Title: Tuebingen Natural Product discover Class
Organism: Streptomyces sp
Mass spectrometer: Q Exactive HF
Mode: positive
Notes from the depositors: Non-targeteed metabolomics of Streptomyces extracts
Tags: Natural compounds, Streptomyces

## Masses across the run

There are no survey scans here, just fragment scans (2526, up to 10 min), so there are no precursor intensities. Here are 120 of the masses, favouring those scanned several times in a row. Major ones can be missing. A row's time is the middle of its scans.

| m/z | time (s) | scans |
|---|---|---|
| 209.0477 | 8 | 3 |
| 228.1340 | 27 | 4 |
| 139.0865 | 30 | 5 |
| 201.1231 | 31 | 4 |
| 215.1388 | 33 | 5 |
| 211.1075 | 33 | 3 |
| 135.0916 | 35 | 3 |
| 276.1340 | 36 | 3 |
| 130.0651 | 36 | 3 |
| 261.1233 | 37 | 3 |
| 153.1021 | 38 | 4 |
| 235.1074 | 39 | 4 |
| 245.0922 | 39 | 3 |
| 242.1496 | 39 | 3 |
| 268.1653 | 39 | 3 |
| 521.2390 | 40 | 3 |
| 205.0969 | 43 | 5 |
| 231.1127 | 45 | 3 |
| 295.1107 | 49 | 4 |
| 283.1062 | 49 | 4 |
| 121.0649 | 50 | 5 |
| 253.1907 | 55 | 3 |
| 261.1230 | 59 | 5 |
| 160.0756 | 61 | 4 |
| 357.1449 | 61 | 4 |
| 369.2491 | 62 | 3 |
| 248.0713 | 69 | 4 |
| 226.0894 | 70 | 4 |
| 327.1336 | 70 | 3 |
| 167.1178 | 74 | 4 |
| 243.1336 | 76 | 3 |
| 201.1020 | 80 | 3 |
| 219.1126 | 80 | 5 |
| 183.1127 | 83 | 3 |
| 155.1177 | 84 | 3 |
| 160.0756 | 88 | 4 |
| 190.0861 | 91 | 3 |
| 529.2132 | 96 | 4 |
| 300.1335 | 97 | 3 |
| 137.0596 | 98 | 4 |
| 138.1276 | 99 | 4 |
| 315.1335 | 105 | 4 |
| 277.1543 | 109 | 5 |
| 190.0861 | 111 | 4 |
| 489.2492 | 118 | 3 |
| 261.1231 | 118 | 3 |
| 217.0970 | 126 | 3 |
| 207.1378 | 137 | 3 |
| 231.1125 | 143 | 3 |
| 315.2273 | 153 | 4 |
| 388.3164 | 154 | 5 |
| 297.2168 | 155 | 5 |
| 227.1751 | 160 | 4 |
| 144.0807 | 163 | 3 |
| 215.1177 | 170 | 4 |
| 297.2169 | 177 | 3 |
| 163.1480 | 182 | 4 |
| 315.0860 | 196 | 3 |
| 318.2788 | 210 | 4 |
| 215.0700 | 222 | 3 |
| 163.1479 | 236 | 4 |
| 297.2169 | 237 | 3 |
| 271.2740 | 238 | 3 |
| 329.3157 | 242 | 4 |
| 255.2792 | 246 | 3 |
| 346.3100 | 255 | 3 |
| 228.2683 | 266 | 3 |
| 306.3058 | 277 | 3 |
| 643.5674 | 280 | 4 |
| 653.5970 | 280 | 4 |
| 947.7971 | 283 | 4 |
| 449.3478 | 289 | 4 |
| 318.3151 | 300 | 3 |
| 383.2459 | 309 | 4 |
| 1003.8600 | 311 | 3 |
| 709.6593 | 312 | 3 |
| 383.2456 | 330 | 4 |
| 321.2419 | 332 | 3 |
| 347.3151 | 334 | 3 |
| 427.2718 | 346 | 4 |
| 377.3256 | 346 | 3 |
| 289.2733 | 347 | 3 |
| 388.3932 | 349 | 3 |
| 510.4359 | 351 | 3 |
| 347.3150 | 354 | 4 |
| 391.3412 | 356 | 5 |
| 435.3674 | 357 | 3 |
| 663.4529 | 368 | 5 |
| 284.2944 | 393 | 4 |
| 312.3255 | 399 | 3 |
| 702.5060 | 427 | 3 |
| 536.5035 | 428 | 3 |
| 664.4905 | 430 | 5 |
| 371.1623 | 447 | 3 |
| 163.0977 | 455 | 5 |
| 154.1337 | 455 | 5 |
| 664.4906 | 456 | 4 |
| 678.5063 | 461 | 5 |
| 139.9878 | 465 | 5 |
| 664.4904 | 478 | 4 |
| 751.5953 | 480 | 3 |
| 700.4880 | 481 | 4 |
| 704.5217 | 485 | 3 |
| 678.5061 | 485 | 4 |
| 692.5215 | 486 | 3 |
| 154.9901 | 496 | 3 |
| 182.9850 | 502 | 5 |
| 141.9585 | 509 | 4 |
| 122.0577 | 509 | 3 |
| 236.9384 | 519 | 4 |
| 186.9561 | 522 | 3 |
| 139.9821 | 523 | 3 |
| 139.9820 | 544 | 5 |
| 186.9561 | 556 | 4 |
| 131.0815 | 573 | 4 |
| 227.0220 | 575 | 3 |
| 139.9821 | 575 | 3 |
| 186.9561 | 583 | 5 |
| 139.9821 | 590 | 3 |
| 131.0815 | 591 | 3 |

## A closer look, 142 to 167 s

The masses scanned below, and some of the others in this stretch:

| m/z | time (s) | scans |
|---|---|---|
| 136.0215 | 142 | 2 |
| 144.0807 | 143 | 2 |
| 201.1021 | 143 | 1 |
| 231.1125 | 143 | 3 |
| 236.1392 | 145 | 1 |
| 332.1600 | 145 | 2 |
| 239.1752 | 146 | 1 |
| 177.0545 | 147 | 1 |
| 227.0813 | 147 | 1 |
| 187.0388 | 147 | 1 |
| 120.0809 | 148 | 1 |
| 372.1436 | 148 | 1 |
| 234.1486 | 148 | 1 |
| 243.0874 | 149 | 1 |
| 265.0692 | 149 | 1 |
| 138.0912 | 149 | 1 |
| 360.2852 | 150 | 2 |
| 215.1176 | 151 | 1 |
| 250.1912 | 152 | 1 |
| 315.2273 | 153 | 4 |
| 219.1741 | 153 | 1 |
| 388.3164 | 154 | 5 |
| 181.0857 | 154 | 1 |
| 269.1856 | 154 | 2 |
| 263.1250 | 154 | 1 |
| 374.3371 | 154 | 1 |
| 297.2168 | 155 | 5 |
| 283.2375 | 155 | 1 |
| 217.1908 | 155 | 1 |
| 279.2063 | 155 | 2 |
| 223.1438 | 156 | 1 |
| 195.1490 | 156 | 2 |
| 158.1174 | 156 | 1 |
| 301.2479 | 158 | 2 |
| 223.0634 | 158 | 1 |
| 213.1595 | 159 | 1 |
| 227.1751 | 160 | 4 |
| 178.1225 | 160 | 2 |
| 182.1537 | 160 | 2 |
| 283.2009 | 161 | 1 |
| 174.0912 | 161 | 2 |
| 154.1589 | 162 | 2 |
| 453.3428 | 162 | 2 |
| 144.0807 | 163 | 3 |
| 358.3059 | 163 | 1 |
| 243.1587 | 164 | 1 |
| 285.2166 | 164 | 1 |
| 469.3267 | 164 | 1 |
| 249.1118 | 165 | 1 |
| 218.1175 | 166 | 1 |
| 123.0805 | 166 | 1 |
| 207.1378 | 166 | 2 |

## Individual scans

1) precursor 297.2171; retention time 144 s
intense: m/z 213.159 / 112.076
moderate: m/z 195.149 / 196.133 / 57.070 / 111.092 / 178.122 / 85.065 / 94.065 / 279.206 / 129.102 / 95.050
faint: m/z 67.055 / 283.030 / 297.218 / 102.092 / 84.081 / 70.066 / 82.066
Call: Ion formula C16H29N2O3+; adduct and structure open.
Peak assignments:
57.070 = C4H9+
67.055 = C5H7+
70.066 = C4H8N+
82.066 = C5H8N+
84.081 = C5H10N+
85.065 = C5H9O+
94.065 = C6H8N+
95.050 = C6H7O+
102.092 = C5H12NO+
111.092 = C6H11N2+
112.076 = C6H10NO+
129.102 = C6H13N2O+
178.122 = C11H16NO+
195.149 = C11H19N2O+
196.133 = C11H18NO2+
213.159 = C11H21N2O2+ loss of C5H8O
279.206 = C16H27N2O2+ loss of H2O
297.218 = C16H29N2O3+ precursor

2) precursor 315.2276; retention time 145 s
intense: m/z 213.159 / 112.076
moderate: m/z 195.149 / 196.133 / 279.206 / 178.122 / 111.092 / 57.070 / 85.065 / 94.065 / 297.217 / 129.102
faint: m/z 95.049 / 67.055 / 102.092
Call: Likely formula C16H30N2O4 ([M+H]+, ion C16H31N2O4+).
Ranked candidates for C16H30N2O4 [M+H]+:
CC(C)CC(=O)NCC1CCC(NC(=O)CC(C)C)C(O)O1 (0.15)
not listed (0.85)
Peak assignments:
57.070 = C4H9+
67.055 = C5H7+
85.065 = C5H9O+
94.065 = C6H8N+
95.049 = C6H7O+
102.092 = C5H12NO+
111.092 = C6H11N2+
112.076 = C6H10NO+
129.102 = C6H13N2O+
195.149 = C11H19N2O+
196.133 = C11H18NO2+
213.159 = C11H21N2O2+
279.206 = C16H27N2O2+ loss of 2 H2O
297.217 = C16H29N2O3+ loss of H2O

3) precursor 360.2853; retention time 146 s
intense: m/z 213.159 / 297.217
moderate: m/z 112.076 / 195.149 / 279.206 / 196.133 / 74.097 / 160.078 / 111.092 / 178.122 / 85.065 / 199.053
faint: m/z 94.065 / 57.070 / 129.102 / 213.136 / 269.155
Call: Best ion formula, uncertain: C18H38N3O4+.
Peak assignments:
57.070 = C4H9+
74.097 = C4H12N+
85.065 = C5H9O+
94.065 = C6H8N+
111.092 = C6H11N2+
112.076 = C6H10NO+
129.102 = C6H13N2O+
178.122 = C11H16NO+
195.149 = C11H19N2O+
196.133 = C11H18NO2+
213.159 = C11H21N2O2+
279.206 = C16H27N2O2+
297.217 = C16H29N2O3+

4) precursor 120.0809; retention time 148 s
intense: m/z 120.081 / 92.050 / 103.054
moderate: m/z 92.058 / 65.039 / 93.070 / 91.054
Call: Ion formula C8H10N+; adduct and structure open.
Peak assignments:
65.039 = C5H5+ loss of C3H5N
91.054 = C7H7+ loss of CH3N
92.050 = C6H6N+ loss of C2H4
93.070 = C7H9+ loss of HCN
103.054 = C8H7+ loss of NH3
120.081 = C8H10N+ precursor

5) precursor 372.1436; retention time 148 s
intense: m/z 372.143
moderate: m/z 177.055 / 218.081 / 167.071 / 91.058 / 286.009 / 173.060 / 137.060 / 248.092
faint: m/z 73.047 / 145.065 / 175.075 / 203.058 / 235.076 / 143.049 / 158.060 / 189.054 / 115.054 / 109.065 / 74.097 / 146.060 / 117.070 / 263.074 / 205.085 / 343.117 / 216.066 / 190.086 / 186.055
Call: Likely formula C20H21NO6 ([M+H]+, ion C20H22NO6+).
Peak assignments:
74.097 = C4H12N+
109.065 = C7H9O+
115.054 = C9H7+
117.070 = C9H9+
137.060 = C8H9O2+
143.049 = C10H7O+
145.065 = C10H9O+
146.060 = C9H8NO+
158.060 = C10H8NO+
167.071 = C9H11O3+
173.060 = C11H9O2+
175.075 = C11H11O2+
177.055 = C10H9O3+
186.055 = C11H8NO2+
189.054 = C11H9O3+
190.086 = C11H12NO2+
203.058 = C11H9NO3+•
216.066 = C12H10NO3+
218.081 = C12H12NO3+
235.076 = C16H11O2+
248.092 = C13H14NO4+
343.117 = C19H19O6+ loss of CH3N
372.143 = C20H22NO6+ precursor

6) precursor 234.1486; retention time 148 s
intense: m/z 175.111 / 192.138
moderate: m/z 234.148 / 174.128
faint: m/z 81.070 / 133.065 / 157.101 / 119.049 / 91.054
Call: Ion formula C14H20NO2+; adduct and structure open.
Peak assignments:
81.070 = C6H9+
91.054 = C7H7+
119.049 = C8H7O+
133.065 = C9H9O+
157.101 = C12H13+ loss of C2H7NO2
174.128 = C12H16N+ loss of C2H4O2
175.111 = C12H15O+ loss of C2H5NO
192.138 = C12H18NO+ loss of C2H2O
234.148 = C14H20NO2+ precursor

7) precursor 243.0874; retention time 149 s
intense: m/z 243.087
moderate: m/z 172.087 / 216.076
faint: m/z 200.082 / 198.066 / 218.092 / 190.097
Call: [M+H]+ of lumichrome (C12H10N4O2); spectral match. Cc1cc2nc3[nH]c(=O)[nH]c(=O)c3nc2cc1C.
Peak assignments:
172.087 = C10H10N3+ loss of C2HNO2
198.066 = C11H8N3O+ loss of CH3NO
200.082 = C11H10N3O+ loss of HNCO
216.076 = C11H10N3O2+ loss of HCN
243.087 = C12H11N4O2+ precursor

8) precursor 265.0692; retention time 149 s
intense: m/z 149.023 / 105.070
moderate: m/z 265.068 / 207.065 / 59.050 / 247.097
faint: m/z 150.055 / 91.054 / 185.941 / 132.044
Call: Appears at about the same time as scan 7, and the two masses fit one molecule, C12H10N4O2, as [M+H]+ there and [M+Na]+ here. [M+Na]+ of C12H10N4O2, probably lumichrome, Cc1cc2nc3[nH]c(=O)[nH]c(=O)c3nc2cc1C. Another ion of the same compound would help confirm this.
Peak assignments:
91.054 = C7H7+
105.070 = C8H9+
132.044 = C8H6NO+
150.055 = C8H8NO2+
207.065 = C10H8N4Na+ loss of C2H2O2
265.068 = C12H10N4NaO2+ precursor

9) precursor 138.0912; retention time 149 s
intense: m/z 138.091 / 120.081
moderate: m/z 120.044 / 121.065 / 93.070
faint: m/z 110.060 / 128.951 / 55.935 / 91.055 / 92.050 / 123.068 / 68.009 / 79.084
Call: Likely formula C8H11NO ([M+H]+, ion C8H12NO+).
Peak assignments:
91.055 = C7H7+ loss of CH5NO
92.050 = C6H6N+ loss of C2H6O
93.070 = C7H9+ loss of CH3NO
110.060 = C6H8NO+ loss of C2H4
120.081 = C8H10N+ loss of H2O
121.065 = C8H9O+ loss of NH3
138.091 = C8H12NO+ precursor

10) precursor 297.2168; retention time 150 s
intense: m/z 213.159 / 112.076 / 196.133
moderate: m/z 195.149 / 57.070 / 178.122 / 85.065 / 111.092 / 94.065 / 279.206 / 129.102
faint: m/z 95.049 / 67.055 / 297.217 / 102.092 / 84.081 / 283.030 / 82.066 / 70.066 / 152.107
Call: Comes out with scan 2, and the two masses fit one molecule, C16H30N2O4, as [M+H]+ there and [M+H-H2O]+ here. That would make the ion C16H29N2O3+.
Peak assignments:
57.070 = C4H9+
67.055 = C5H7+
70.066 = C4H8N+
82.066 = C5H8N+
84.081 = C5H10N+
85.065 = C5H9O+
94.065 = C6H8N+
95.049 = C6H7O+
102.092 = C5H12NO+
111.092 = C6H11N2+
112.076 = C6H10NO+
129.102 = C6H13N2O+
152.107 = C9H14NO+
178.122 = C11H16NO+
195.149 = C11H19N2O+
196.133 = C11H18NO2+
213.159 = C11H21N2O2+ loss of C5H8O
279.206 = C16H27N2O2+ loss of H2O
297.217 = C16H29N2O3+ precursor

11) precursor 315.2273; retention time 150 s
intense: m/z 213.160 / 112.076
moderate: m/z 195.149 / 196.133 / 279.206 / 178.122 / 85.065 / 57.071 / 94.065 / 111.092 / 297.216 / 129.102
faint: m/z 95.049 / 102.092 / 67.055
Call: Likely formula C16H30N2O4 ([M+H]+, ion C16H31N2O4+).
Ranked candidates for C16H30N2O4 [M+H]+:
CC(C)CC(=O)NCC1CCC(NC(=O)CC(C)C)C(O)O1 (0.15)
not listed (0.85)
Peak assignments:
57.071 = C4H9+
67.055 = C5H7+
85.065 = C5H9O+
94.065 = C6H8N+
95.049 = C6H7O+
102.092 = C5H12NO+
111.092 = C6H11N2+
112.076 = C6H10NO+
129.102 = C6H13N2O+
195.149 = C11H19N2O+
196.133 = C11H18NO2+
213.160 = C11H21N2O2+
279.206 = C16H27N2O2+ loss of 2 H2O
297.216 = C16H29N2O3+ loss of H2O

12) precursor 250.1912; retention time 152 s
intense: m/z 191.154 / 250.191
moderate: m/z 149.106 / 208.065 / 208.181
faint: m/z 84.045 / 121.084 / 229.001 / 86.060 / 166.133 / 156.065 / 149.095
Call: Losses from the precursor: C2H2O to 208.181. Low-mass fragments fit 86.060 C4H8NO+, 84.045 C4H6NO+. Formula candidates: C14H24N3O+ 0.32.

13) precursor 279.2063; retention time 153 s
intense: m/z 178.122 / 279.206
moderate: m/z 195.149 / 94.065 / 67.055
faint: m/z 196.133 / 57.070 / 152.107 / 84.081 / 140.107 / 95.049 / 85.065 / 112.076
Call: Elutes with scan 2, and together they fit one molecule, C16H30N2O4, as [M+H]+ there and [M+H-2H2O]+ here. That would make the ion C16H27N2O2+.
Peak assignments:
57.070 = C4H9+
67.055 = C5H7+
84.081 = C5H10N+
85.065 = C5H9O+
94.065 = C6H8N+
95.049 = C6H7O+
112.076 = C6H10NO+
140.107 = C8H14NO+
152.107 = C9H14NO+
178.122 = C11H16NO+
195.149 = C11H19N2O+ loss of C5H8O
196.133 = C11H18NO2+ loss of C5H9N
279.206 = C16H27N2O2+ precursor

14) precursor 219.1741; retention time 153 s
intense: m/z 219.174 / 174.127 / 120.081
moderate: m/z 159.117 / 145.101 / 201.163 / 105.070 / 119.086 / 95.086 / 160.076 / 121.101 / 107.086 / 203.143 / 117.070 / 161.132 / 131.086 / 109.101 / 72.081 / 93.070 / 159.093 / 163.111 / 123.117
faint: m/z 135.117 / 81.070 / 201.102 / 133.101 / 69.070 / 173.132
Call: Losses from the precursor: H2O to 201.163, C2H6O to 173.132, C4H8 to 163.111. Low-mass fragments fit 174.127 C12H16N+, 159.117 C12H15+, 145.101 C11H13+, 135.117 C10H15+, 133.101 C10H13+, 131.086 C10H11+, 123.117 C9H15+, 121.101 C9H13+, 119.086 C9H11+, 117.070 C9H9+, 109.101 C8H13+, 107.086 C8H11+, 105.070 C8H9+, 95.086 C7H11+, 93.070 C7H9+, 81.070 C6H9+.

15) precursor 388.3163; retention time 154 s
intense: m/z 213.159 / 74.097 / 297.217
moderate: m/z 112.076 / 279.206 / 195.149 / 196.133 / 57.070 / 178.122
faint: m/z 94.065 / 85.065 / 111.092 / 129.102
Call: Low-mass fragments fit 129.102 C6H13N2O+, 112.076 C6H10NO+, 111.092 C6H11N2+, 94.065 C6H8N+, 85.065 C5H9O+, 74.097 C4H12N+.

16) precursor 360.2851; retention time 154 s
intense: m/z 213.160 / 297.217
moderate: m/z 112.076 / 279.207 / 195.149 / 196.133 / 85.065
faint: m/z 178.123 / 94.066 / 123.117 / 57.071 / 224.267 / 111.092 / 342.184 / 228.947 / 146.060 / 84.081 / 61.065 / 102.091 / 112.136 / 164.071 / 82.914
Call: Best ion formula, uncertain: C18H38N3O4+.
Peak assignments:
57.071 = C4H9+
61.065 = C3H9O+
84.081 = C5H10N+
85.065 = C5H9O+
94.066 = C6H8N+
102.091 = C5H12NO+
111.092 = C6H11N2+
112.076 = C6H10NO+
123.117 = C9H15+
146.060 = C9H8NO+
164.071 = C9H10NO2+
178.123 = C11H16NO+
195.149 = C11H19N2O+
196.133 = C11H18NO2+
213.160 = C11H21N2O2+
279.207 = C16H27N2O2+
297.217 = C16H29N2O3+

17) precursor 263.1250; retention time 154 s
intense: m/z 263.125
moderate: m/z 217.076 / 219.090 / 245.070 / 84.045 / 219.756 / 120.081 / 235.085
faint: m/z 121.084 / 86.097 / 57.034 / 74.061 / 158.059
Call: Low-mass fragments fit 120.081 C8H10N+, 86.097 C5H12N+, 84.045 C4H6NO+, 57.034 C3H5O+.

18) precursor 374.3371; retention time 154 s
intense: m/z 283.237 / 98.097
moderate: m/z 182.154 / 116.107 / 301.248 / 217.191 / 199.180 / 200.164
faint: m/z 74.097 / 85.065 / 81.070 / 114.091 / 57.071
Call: Low-mass fragments fit 116.107 C6H14NO+, 98.097 C6H12N+, 85.065 C5H9O+, 81.070 C6H9+, 74.097 C4H12N+. Formula candidates: C20H44N3O3+ 0.18.

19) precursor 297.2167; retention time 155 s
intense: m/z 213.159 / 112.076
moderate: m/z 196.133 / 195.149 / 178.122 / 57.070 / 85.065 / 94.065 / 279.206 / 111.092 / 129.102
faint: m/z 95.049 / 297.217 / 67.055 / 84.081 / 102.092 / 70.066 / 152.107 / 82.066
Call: Comes out with scan 2, and the two masses fit one molecule, C16H30N2O4, as [M+H]+ there and [M+H-H2O]+ here. So this ion is probably C16H29N2O3+.
Peak assignments:
57.070 = C4H9+
67.055 = C5H7+
70.066 = C4H8N+
82.066 = C5H8N+
84.081 = C5H10N+
85.065 = C5H9O+
94.065 = C6H8N+
95.049 = C6H7O+
102.092 = C5H12NO+
111.092 = C6H11N2+
112.076 = C6H10NO+
129.102 = C6H13N2O+
152.107 = C9H14NO+
178.122 = C11H16NO+
195.149 = C11H19N2O+
196.133 = C11H18NO2+
213.159 = C11H21N2O2+ loss of C5H8O
279.206 = C16H27N2O2+ loss of H2O
297.217 = C16H29N2O3+ precursor

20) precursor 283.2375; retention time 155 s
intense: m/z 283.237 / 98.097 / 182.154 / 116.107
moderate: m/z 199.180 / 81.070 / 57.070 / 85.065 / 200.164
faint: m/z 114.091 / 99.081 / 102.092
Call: Best ion formula, uncertain: C16H31N2O2+.
Peak assignments:
57.070 = C4H9+
81.070 = C6H9+
85.065 = C5H9O+
98.097 = C6H12N+
99.081 = C6H11O+
102.092 = C5H12NO+
114.091 = C6H12NO+
116.107 = C6H14NO+
182.154 = C11H20NO+
199.180 = C11H23N2O+ loss of C5H8O
200.164 = C11H22NO2+ loss of C5H9N
283.237 = C16H31N2O2+ precursor

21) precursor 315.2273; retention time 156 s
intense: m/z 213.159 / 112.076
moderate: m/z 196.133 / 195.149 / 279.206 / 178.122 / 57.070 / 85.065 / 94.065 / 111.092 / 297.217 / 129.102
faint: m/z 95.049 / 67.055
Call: Likely formula C16H30N2O4 ([M+H]+, ion C16H31N2O4+).
Ranked candidates for C16H30N2O4 [M+H]+:
CC(C)CC(=O)NCC1CCC(NC(=O)CC(C)C)C(O)O1 (0.15)
not listed (0.85)
Peak assignments:
57.070 = C4H9+
67.055 = C5H7+
85.065 = C5H9O+
94.065 = C6H8N+
95.049 = C6H7O+
111.092 = C6H11N2+
112.076 = C6H10NO+
129.102 = C6H13N2O+
195.149 = C11H19N2O+
196.133 = C11H18NO2+
213.159 = C11H21N2O2+
279.206 = C16H27N2O2+ loss of 2 H2O
297.217 = C16H29N2O3+ loss of H2O

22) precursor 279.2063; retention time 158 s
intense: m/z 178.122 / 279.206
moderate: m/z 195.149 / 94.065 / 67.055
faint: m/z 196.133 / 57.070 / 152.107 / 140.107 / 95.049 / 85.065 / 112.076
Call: This mass peaks at the same time as that of scan 2, and the two masses fit one molecule, C16H30N2O4, as [M+H]+ there and [M+H-2H2O]+ here. The ion is then C16H27N2O2+.
Peak assignments:
57.070 = C4H9+
67.055 = C5H7+
85.065 = C5H9O+
94.065 = C6H8N+
95.049 = C6H7O+
112.076 = C6H10NO+
140.107 = C8H14NO+
152.107 = C9H14NO+
178.122 = C11H16NO+
195.149 = C11H19N2O+ loss of C5H8O
196.133 = C11H18NO2+ loss of C5H9N
279.206 = C16H27N2O2+ precursor

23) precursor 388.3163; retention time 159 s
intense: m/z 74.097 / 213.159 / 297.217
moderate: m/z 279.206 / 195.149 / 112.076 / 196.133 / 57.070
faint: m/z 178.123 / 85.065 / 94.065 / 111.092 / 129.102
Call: Low-mass fragments fit 112.076 C6H10NO+, 111.092 C6H11N2+, 94.065 C6H8N+, 85.065 C5H9O+, 74.097 C4H12N+.

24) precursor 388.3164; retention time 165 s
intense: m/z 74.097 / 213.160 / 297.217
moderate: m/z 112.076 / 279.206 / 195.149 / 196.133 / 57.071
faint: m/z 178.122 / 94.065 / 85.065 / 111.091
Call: Low-mass fragments fit 112.076 C6H10NO+, 111.091 C6H11N2+, 94.065 C6H8N+, 85.065 C5H9O+, 74.097 C4H12N+. Formula candidates: C20H42N3O4+ 0.17.

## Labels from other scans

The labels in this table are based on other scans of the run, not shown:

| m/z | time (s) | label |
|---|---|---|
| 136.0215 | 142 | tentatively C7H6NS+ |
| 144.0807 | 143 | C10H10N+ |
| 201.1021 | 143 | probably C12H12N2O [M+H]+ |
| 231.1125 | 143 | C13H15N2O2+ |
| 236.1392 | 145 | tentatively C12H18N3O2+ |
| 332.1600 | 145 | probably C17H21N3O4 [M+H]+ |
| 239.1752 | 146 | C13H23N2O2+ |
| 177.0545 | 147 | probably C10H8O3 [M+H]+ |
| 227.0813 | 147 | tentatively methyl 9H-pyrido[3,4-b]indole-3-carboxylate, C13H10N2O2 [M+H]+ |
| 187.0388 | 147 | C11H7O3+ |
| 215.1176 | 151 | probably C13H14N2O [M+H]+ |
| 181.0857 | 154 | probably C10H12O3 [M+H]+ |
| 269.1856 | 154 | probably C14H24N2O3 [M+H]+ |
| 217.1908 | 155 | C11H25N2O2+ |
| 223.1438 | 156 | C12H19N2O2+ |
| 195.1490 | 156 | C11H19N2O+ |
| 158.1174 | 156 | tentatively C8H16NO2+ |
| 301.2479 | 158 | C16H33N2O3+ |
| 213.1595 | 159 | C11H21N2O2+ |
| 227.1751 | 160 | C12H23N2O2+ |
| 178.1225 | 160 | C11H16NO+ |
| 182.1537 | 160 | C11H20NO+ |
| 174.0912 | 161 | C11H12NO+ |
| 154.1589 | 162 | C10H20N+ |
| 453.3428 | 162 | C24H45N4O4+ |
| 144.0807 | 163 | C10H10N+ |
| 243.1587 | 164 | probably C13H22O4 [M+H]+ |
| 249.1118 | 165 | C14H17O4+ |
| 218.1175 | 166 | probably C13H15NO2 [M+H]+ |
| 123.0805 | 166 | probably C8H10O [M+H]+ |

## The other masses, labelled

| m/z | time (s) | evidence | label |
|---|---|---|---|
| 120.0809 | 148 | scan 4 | C8H10N+ |
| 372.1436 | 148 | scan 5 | probably C20H21NO6 [M+H]+ |
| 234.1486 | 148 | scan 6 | C14H20NO2+ |
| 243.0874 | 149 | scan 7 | putatively lumichrome, C12H10N4O2 [M+H]+ |
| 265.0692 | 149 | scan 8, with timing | probably [M+Na]+ of the molecule that gives 243.0874 (putatively lumichrome) |
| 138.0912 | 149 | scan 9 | probably C8H11NO [M+H]+ |
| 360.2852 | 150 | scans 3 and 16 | tentatively C18H38N3O4+ |
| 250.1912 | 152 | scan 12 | unknown |
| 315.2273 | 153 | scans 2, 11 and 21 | probably C16H30N2O4 [M+H]+ |
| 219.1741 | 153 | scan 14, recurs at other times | unknown (perhaps background, or a peak's tail) |
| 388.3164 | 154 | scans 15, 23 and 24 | unknown |
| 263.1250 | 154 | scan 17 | unknown |
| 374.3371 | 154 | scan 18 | unknown |
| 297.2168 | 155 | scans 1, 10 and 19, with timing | probably [M+H-H2O]+ of the molecule that gives 315.2273 (C16H30N2O4) |
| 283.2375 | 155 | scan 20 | tentatively C16H31N2O2+ |
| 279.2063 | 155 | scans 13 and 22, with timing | probably [M+H-2H2O]+ of the molecule that gives 315.2273 (C16H30N2O4) |
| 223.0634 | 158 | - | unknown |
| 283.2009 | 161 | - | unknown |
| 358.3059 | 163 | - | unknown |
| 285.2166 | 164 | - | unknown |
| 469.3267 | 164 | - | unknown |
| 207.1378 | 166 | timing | probably [M+H-2H2O]+ of the molecule that gives 243.1587 (C13H22O4) |

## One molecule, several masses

- At 149 s, 2 masses probably come from one molecule, putatively lumichrome (C12H10N4O2): 243.0874 [M+H]+ and 265.0692 [M+Na]+.
- At 153 s, 3 masses probably come from one molecule, C16H30N2O4: 315.2273 [M+H]+, 297.2168 [M+H-H2O]+ and 279.2063 [M+H-2H2O]+.
- At 164 s, 2 masses probably come from one molecule, C13H22O4: 243.1587 [M+H]+ and 207.1378 [M+H-2H2O]+.